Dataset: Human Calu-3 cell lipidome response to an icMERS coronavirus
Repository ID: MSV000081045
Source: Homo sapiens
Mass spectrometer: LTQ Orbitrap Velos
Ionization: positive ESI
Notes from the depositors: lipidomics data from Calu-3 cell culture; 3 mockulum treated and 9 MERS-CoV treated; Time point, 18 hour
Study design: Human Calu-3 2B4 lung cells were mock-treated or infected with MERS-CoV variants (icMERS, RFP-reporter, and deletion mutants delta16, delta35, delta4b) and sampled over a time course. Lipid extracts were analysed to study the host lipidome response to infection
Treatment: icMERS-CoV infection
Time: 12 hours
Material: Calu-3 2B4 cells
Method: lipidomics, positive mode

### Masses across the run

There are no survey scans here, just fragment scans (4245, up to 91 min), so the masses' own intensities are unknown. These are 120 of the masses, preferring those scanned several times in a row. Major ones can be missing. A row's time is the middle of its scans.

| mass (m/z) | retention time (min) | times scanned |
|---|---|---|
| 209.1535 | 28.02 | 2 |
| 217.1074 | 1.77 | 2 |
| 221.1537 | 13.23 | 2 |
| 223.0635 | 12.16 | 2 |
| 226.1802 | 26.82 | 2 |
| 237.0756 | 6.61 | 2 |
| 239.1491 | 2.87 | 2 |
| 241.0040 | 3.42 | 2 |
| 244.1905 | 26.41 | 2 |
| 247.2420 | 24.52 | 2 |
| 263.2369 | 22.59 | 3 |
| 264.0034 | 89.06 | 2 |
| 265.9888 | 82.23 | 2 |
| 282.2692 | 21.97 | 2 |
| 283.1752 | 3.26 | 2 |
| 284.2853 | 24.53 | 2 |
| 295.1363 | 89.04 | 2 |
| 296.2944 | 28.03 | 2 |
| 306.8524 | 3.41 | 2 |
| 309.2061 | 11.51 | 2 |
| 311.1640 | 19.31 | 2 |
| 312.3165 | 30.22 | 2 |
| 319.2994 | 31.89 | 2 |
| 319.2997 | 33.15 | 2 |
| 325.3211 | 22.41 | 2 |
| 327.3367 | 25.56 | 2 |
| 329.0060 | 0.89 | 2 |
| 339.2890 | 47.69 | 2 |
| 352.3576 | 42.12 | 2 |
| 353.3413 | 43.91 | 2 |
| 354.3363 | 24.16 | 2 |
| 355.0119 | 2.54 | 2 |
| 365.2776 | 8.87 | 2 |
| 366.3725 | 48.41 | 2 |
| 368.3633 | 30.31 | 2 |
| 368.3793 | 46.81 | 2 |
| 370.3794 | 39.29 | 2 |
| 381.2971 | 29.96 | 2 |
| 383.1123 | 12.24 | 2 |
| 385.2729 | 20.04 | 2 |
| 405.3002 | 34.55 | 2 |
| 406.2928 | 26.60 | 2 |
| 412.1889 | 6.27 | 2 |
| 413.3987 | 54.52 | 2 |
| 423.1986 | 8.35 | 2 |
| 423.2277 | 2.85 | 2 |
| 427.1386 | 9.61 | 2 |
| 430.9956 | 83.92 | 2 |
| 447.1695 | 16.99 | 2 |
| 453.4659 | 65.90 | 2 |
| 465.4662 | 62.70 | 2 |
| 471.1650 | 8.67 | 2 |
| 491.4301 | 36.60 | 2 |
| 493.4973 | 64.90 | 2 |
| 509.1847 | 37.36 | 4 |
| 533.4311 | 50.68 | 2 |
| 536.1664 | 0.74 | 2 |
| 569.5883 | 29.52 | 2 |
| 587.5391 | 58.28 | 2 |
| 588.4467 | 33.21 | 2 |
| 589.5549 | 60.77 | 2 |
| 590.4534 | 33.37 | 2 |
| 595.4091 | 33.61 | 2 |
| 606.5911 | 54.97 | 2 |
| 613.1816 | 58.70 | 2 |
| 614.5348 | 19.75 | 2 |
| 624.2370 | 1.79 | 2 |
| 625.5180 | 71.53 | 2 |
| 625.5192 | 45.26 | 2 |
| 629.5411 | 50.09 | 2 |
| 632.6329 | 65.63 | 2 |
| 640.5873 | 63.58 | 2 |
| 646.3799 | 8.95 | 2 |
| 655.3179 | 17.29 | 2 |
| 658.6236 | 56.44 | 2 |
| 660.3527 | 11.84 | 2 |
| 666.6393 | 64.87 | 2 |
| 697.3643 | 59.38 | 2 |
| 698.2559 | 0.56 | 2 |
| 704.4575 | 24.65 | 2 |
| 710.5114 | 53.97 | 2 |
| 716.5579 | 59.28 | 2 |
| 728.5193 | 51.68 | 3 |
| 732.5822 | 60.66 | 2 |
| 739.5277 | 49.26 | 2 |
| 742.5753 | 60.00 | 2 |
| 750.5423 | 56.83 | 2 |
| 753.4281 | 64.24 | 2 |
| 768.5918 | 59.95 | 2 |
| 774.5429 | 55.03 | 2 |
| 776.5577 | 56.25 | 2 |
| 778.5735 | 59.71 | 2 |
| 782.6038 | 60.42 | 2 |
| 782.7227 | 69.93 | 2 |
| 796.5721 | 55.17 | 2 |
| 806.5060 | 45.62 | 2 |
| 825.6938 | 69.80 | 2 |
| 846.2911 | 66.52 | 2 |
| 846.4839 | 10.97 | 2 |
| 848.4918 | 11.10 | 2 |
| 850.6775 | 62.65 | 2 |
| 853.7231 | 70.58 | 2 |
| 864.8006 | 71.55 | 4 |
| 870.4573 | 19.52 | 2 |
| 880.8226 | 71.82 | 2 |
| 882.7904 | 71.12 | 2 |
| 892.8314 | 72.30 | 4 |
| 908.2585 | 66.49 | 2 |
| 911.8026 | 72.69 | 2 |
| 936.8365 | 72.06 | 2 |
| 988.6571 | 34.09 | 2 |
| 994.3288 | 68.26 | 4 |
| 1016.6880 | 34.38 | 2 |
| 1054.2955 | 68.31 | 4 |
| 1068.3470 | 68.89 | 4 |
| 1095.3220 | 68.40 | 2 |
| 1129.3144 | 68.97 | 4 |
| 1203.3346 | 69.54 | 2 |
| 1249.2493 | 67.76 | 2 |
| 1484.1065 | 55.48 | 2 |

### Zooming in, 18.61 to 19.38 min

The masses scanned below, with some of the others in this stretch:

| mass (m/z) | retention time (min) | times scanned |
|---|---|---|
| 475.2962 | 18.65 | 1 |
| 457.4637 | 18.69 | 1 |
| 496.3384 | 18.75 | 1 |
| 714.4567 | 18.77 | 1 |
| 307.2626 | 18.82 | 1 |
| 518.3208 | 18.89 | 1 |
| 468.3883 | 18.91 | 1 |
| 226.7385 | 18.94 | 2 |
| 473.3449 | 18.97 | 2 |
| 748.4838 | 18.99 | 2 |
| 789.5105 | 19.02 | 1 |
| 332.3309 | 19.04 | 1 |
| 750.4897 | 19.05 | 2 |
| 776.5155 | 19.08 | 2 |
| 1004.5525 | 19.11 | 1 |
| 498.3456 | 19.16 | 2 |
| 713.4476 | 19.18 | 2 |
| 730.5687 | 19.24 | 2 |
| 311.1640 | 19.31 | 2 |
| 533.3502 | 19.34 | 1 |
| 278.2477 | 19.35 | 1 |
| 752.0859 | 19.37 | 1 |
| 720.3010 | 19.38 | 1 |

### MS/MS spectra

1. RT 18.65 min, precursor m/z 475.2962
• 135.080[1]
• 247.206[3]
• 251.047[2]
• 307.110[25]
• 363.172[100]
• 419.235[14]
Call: Ion C28H44O4P+, likely [M+H]+ of C28H43O4P; structure open. Likely class: Organic phosphoric acids and derivatives.
Possible structures for C28H43O4P [M+H]+ (probability):
bis(2,4-ditert-butylphenyl) hydrogen phosphate, CC(C)(C)c1ccc(OP(=O)(O)Oc2ccc(C(C)(C)C)cc2C(C)(C)C)c(C(C)(C)C)c1 35%
something else 65%
Fragment ions:
419.235 C24H36O4P+ (C4H8 lost)
363.172 C20H28O4P+
307.110 C16H20O4P+

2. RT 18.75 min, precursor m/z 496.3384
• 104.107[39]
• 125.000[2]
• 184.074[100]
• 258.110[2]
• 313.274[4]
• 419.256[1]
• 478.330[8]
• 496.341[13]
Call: Fragments are those of a lysophosphatidylcholine. Mass fits LPC 16:0, C24H50NO7P, as [M+H]+. Branching and the place of the chain on the backbone are not determined.
Fragment ions:
496.341 C24H51NO7P+ (precursor)
478.330 C24H49NO6P+ (H2O lost)
184.074 C5H15NO4P+
104.107 C5H14NO+

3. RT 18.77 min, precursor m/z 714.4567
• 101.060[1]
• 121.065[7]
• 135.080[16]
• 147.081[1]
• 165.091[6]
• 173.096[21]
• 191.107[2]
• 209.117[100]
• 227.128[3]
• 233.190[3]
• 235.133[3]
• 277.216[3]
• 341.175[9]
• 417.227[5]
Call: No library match. Formula candidates: C41H64NO9+, score 0.76. The first would be C41H63NO9 as [M+H]+. If C41H64NO9+: fragment formulas: 417.227 C24H33O6+, 341.175 C21H25O4+, 209.117 C12H17O3+, 173.096 C12H13O+, 165.091 C10H13O2+, 135.080 C9H11O+, 121.065 C8H9O+.

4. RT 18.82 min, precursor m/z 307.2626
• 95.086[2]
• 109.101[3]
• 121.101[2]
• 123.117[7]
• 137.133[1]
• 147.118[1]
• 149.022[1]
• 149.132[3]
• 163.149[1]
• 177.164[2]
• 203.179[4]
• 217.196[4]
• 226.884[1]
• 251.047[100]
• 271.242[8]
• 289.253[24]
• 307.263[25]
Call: Ion formula C20H35O2+; adduct and structure open. Some main peaks are unassigned, so the spectrum may be mixed.

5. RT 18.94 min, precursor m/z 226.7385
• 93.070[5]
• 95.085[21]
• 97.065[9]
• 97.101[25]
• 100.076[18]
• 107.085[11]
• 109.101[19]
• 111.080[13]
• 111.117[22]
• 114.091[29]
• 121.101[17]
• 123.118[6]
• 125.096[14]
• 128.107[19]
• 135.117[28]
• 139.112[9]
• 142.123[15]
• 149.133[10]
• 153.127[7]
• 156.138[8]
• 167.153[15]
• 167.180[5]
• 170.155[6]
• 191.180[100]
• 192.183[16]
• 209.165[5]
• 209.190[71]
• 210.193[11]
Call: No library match. Formula: undetermined.

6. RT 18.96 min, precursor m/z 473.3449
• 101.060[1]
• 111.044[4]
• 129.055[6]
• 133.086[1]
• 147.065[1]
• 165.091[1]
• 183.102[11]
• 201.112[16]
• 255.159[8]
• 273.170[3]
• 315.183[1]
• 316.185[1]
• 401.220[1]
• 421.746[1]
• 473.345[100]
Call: Ion C24H50NaO7+, likely [M+Na]+ of C24H50O7; structure open. Likely class: Organooxygen compounds. This ion alone may not settle the call.
Fragment ions:
473.345 C24H50NaO7+ (precursor)
255.159 C14H23O4+
201.112 C10H17O4+
183.102 C10H15O3+
165.091 C10H13O2+
147.065 C6H11O4+
129.055 C6H9O3+
111.044 C6H7O2+
101.060 C5H9O2+

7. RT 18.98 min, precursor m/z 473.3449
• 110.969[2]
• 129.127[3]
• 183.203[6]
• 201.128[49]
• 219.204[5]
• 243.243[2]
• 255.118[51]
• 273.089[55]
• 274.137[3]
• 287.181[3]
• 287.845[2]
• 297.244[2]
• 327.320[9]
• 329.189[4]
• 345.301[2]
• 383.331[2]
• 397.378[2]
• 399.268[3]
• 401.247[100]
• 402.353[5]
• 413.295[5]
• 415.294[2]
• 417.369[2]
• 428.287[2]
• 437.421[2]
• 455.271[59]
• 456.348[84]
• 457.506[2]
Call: Ion formula C24H50NaO7+; adduct and structure open. This ion alone may not settle the call.

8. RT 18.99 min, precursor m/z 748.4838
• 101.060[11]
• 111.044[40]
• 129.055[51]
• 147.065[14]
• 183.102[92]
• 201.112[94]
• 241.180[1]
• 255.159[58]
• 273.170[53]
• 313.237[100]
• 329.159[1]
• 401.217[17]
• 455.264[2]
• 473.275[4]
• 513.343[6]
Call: Ion C38H70NO13+, likely [M+NH4]+ of C38H66O13; structure open.
Fragment ions:
513.343 C28H49O8+
401.217 C20H33O8+
313.237 C18H33O4+
273.170 C14H25O5+
255.159 C14H23O4+
201.112 C10H17O4+
183.102 C10H15O3+
147.065 C6H11O4+
129.055 C6H9O3+
111.044 C6H7O2+
101.060 C5H9O2+

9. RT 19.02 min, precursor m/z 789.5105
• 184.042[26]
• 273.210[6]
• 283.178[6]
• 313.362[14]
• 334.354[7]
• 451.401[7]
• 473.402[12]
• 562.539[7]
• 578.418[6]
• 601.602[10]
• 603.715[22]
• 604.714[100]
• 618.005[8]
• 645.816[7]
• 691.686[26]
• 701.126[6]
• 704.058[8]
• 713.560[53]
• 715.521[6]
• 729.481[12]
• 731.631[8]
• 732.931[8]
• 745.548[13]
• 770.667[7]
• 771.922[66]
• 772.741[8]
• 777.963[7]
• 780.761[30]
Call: Best ion formula, uncertain: C40H73N2O13+. This ion alone may not settle the call. Some main peaks are unassigned, so the spectrum may be mixed.

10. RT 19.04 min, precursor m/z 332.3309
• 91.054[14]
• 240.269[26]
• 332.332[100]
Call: [M]+ of C23H42N: Benzyl-dimethyl-tetradecylammonium, CCCCCCCCCCCCCC[N+](C)(C)Cc1ccccc1, or an isomer much like it. Likely class: Benzene and substituted derivatives.
Fragment ions:
332.332 C23H42N+ (precursor)
240.269 C16H34N+ (C7H8 lost)
91.054 C7H7+

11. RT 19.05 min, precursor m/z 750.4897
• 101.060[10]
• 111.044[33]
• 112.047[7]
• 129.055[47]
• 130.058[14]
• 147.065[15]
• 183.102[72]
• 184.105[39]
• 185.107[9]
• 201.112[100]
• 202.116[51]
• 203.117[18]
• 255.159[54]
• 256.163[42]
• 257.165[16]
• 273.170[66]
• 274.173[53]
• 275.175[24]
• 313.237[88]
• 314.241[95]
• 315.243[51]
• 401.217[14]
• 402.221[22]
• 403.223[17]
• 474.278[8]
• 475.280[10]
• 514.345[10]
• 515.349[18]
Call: Best ion formula, uncertain: C38H70NO13+. What was isolated is the M+2 isotope of that ion.

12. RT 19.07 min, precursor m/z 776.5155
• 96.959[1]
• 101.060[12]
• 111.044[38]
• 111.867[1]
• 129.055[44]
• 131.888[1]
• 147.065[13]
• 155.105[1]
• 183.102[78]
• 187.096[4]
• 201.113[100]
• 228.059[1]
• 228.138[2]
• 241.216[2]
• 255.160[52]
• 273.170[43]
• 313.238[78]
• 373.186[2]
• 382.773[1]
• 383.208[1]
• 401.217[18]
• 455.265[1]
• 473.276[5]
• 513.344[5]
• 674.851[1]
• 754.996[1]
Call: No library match. Formula: undetermined. Low-mass fragments fit 147.065 C6H11O4+, 129.055 C6H9O3+, 111.044 C6H7O2+, 101.060 C5H9O2+.

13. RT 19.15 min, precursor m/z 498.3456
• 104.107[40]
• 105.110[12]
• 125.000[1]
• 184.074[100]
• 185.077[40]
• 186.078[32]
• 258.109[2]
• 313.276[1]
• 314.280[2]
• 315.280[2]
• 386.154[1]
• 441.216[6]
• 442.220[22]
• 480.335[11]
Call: Best ion formula, uncertain: C24H51NO7P+. What was isolated is the M+2 isotope of that ion.

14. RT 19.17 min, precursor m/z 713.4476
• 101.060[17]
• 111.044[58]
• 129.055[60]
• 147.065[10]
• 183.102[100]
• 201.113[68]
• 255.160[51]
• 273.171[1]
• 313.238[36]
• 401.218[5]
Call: Best ion formula, uncertain: C38H65O12+.
Possible structures for C38H64O12 [M+H]+ (probability):
O=C1CCCCCCCCCCCCC(=O)OCCCCOC(=O)CCCCC(=O)OCCCCOC(=O)CCCCC(=O)OCCCCO1 (in silico) 12%
something else 88%
Fragment ions:
401.218 C20H33O8+
313.238 C18H33O4+
255.160 C14H23O4+
201.113 C10H17O4+
183.102 C10H15O3+
147.065 C6H11O4+
129.055 C6H9O3+
111.044 C6H7O2+
101.060 C5H9O2+

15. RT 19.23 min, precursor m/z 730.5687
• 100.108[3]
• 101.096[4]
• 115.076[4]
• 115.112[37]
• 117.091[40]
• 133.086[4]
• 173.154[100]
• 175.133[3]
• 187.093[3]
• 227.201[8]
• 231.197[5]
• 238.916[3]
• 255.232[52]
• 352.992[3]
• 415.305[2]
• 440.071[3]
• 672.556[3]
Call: Ion C37H80NO12+, likely [M+NH4]+ of C37H76O12; structure open. Likely class: Organooxygen compounds.
Possible structures for C37H76O12 [M+NH4]+ (probability):
CCCCOCC(C)OCC(C)OCC(C)OCC(C)OCC(C)OCC(C)OCC(C)OCC(C)OCC(C)OCC(C)OCC(C)O 38%
CCCCOC(C)COC(C)COC(C)COC(C)COC(C)COC(C)COC(C)COC(C)COC(C)COC(C)COC(C)CO 13%
CCCCOCCCOCCCOCCCOCCCOCCCOCCCOCCCOCCCOCCCOCCCOCCCO 3%
something else 46%
Fragment ions:
255.232 C16H31O2+
227.201 C14H27O2+
173.154 C10H21O2+
133.086 C6H13O3+
117.091 C6H13O2+
115.112 C7H15O+
115.076 C6H11O2+

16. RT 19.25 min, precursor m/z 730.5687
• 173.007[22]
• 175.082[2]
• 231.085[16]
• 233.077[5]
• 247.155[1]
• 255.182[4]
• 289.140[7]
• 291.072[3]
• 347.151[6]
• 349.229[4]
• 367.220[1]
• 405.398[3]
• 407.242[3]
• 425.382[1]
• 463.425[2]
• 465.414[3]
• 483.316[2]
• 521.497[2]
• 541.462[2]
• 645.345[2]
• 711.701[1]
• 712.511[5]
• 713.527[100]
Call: Best ion formula, uncertain: C37H80NO12+. A better scan would help confirm this.

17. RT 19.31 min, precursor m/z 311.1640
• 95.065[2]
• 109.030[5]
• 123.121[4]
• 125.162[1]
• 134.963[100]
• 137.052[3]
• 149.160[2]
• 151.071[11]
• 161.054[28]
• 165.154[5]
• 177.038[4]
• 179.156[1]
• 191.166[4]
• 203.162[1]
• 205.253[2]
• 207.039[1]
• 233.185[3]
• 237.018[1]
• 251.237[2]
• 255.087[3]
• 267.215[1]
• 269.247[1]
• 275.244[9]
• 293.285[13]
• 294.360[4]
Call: Ion formula C20H23O3+; adduct and structure open. A better scan would help confirm this. Some main peaks are unassigned, so the spectrum may be mixed.

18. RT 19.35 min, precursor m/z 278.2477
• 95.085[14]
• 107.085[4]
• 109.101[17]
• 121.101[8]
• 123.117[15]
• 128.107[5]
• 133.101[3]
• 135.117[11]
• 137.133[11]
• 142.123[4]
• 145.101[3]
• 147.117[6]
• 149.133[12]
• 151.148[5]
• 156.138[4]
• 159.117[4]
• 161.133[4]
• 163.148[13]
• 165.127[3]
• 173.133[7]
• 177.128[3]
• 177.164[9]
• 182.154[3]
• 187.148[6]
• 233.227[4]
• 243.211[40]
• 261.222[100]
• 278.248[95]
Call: Ion formula C18H32NO+; adduct and structure open.
Fragment ions:
278.248 C18H32NO+ (precursor)
261.222 C18H29O+ (NH3 lost)
243.211 C18H27+ (H2O + NH3 lost)
233.227 C17H29+ (CH3NO lost)
177.164 C13H21+
163.148 C12H19+
161.133 C12H17+
151.148 C11H19+
149.133 C11H17+
147.117 C11H15+
137.133 C10H17+
135.117 C10H15+
128.107 C7H14NO+
123.117 C9H15+
121.101 C9H13+
109.101 C8H13+
107.085 C8H11+
95.085 C7H11+

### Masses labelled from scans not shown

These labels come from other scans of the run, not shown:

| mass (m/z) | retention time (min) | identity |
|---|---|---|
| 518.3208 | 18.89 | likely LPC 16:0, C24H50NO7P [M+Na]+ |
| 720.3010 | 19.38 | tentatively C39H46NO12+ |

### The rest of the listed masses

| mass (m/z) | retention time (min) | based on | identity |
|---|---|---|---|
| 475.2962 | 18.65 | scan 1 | probably C28H43O4P [M+H]+ |
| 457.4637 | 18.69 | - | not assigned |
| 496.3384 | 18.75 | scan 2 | LPC 16:0, C24H50NO7P [M+H]+ |
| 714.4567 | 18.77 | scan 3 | not assigned |
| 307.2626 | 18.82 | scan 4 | probably C20H35O2+ (the spectrum may be mixed) |
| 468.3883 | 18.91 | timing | probably [M+NH4]+ of the molecule that gives 473.3449 (C24H50O7) |
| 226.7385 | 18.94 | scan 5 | not assigned |
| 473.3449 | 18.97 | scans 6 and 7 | probably C24H50O7 [M+Na]+ |
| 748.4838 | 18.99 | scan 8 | probably C38H66O13 [M+NH4]+ |
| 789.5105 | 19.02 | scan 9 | tentatively C40H73N2O13+ (the spectrum may be mixed) |
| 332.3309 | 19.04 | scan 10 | Benzyl-dimethyl-tetradecylammonium or an isomer, C23H42N [M]+, usually a lab contaminant |
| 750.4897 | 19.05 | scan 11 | perhaps an isotope peak of C38H70NO13+ |
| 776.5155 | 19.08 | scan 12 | not assigned |
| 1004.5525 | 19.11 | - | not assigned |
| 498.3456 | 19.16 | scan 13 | perhaps an isotope peak of C24H51NO7P+ |
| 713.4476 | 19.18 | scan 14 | tentatively C38H65O12+ |
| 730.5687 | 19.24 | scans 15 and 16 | probably C37H76O12 [M+NH4]+ |
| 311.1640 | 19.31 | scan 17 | probably C20H23O3+ (the spectrum may be mixed) |
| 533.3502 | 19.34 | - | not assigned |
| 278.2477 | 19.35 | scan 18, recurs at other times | C18H32NO+ (perhaps background, or a peak's tail) |
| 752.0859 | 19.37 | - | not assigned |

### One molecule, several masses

- At 18.97 min, 2 masses probably come from one molecule, C24H50O7: 473.3449 [M+Na]+ and 468.3883 [M+NH4]+.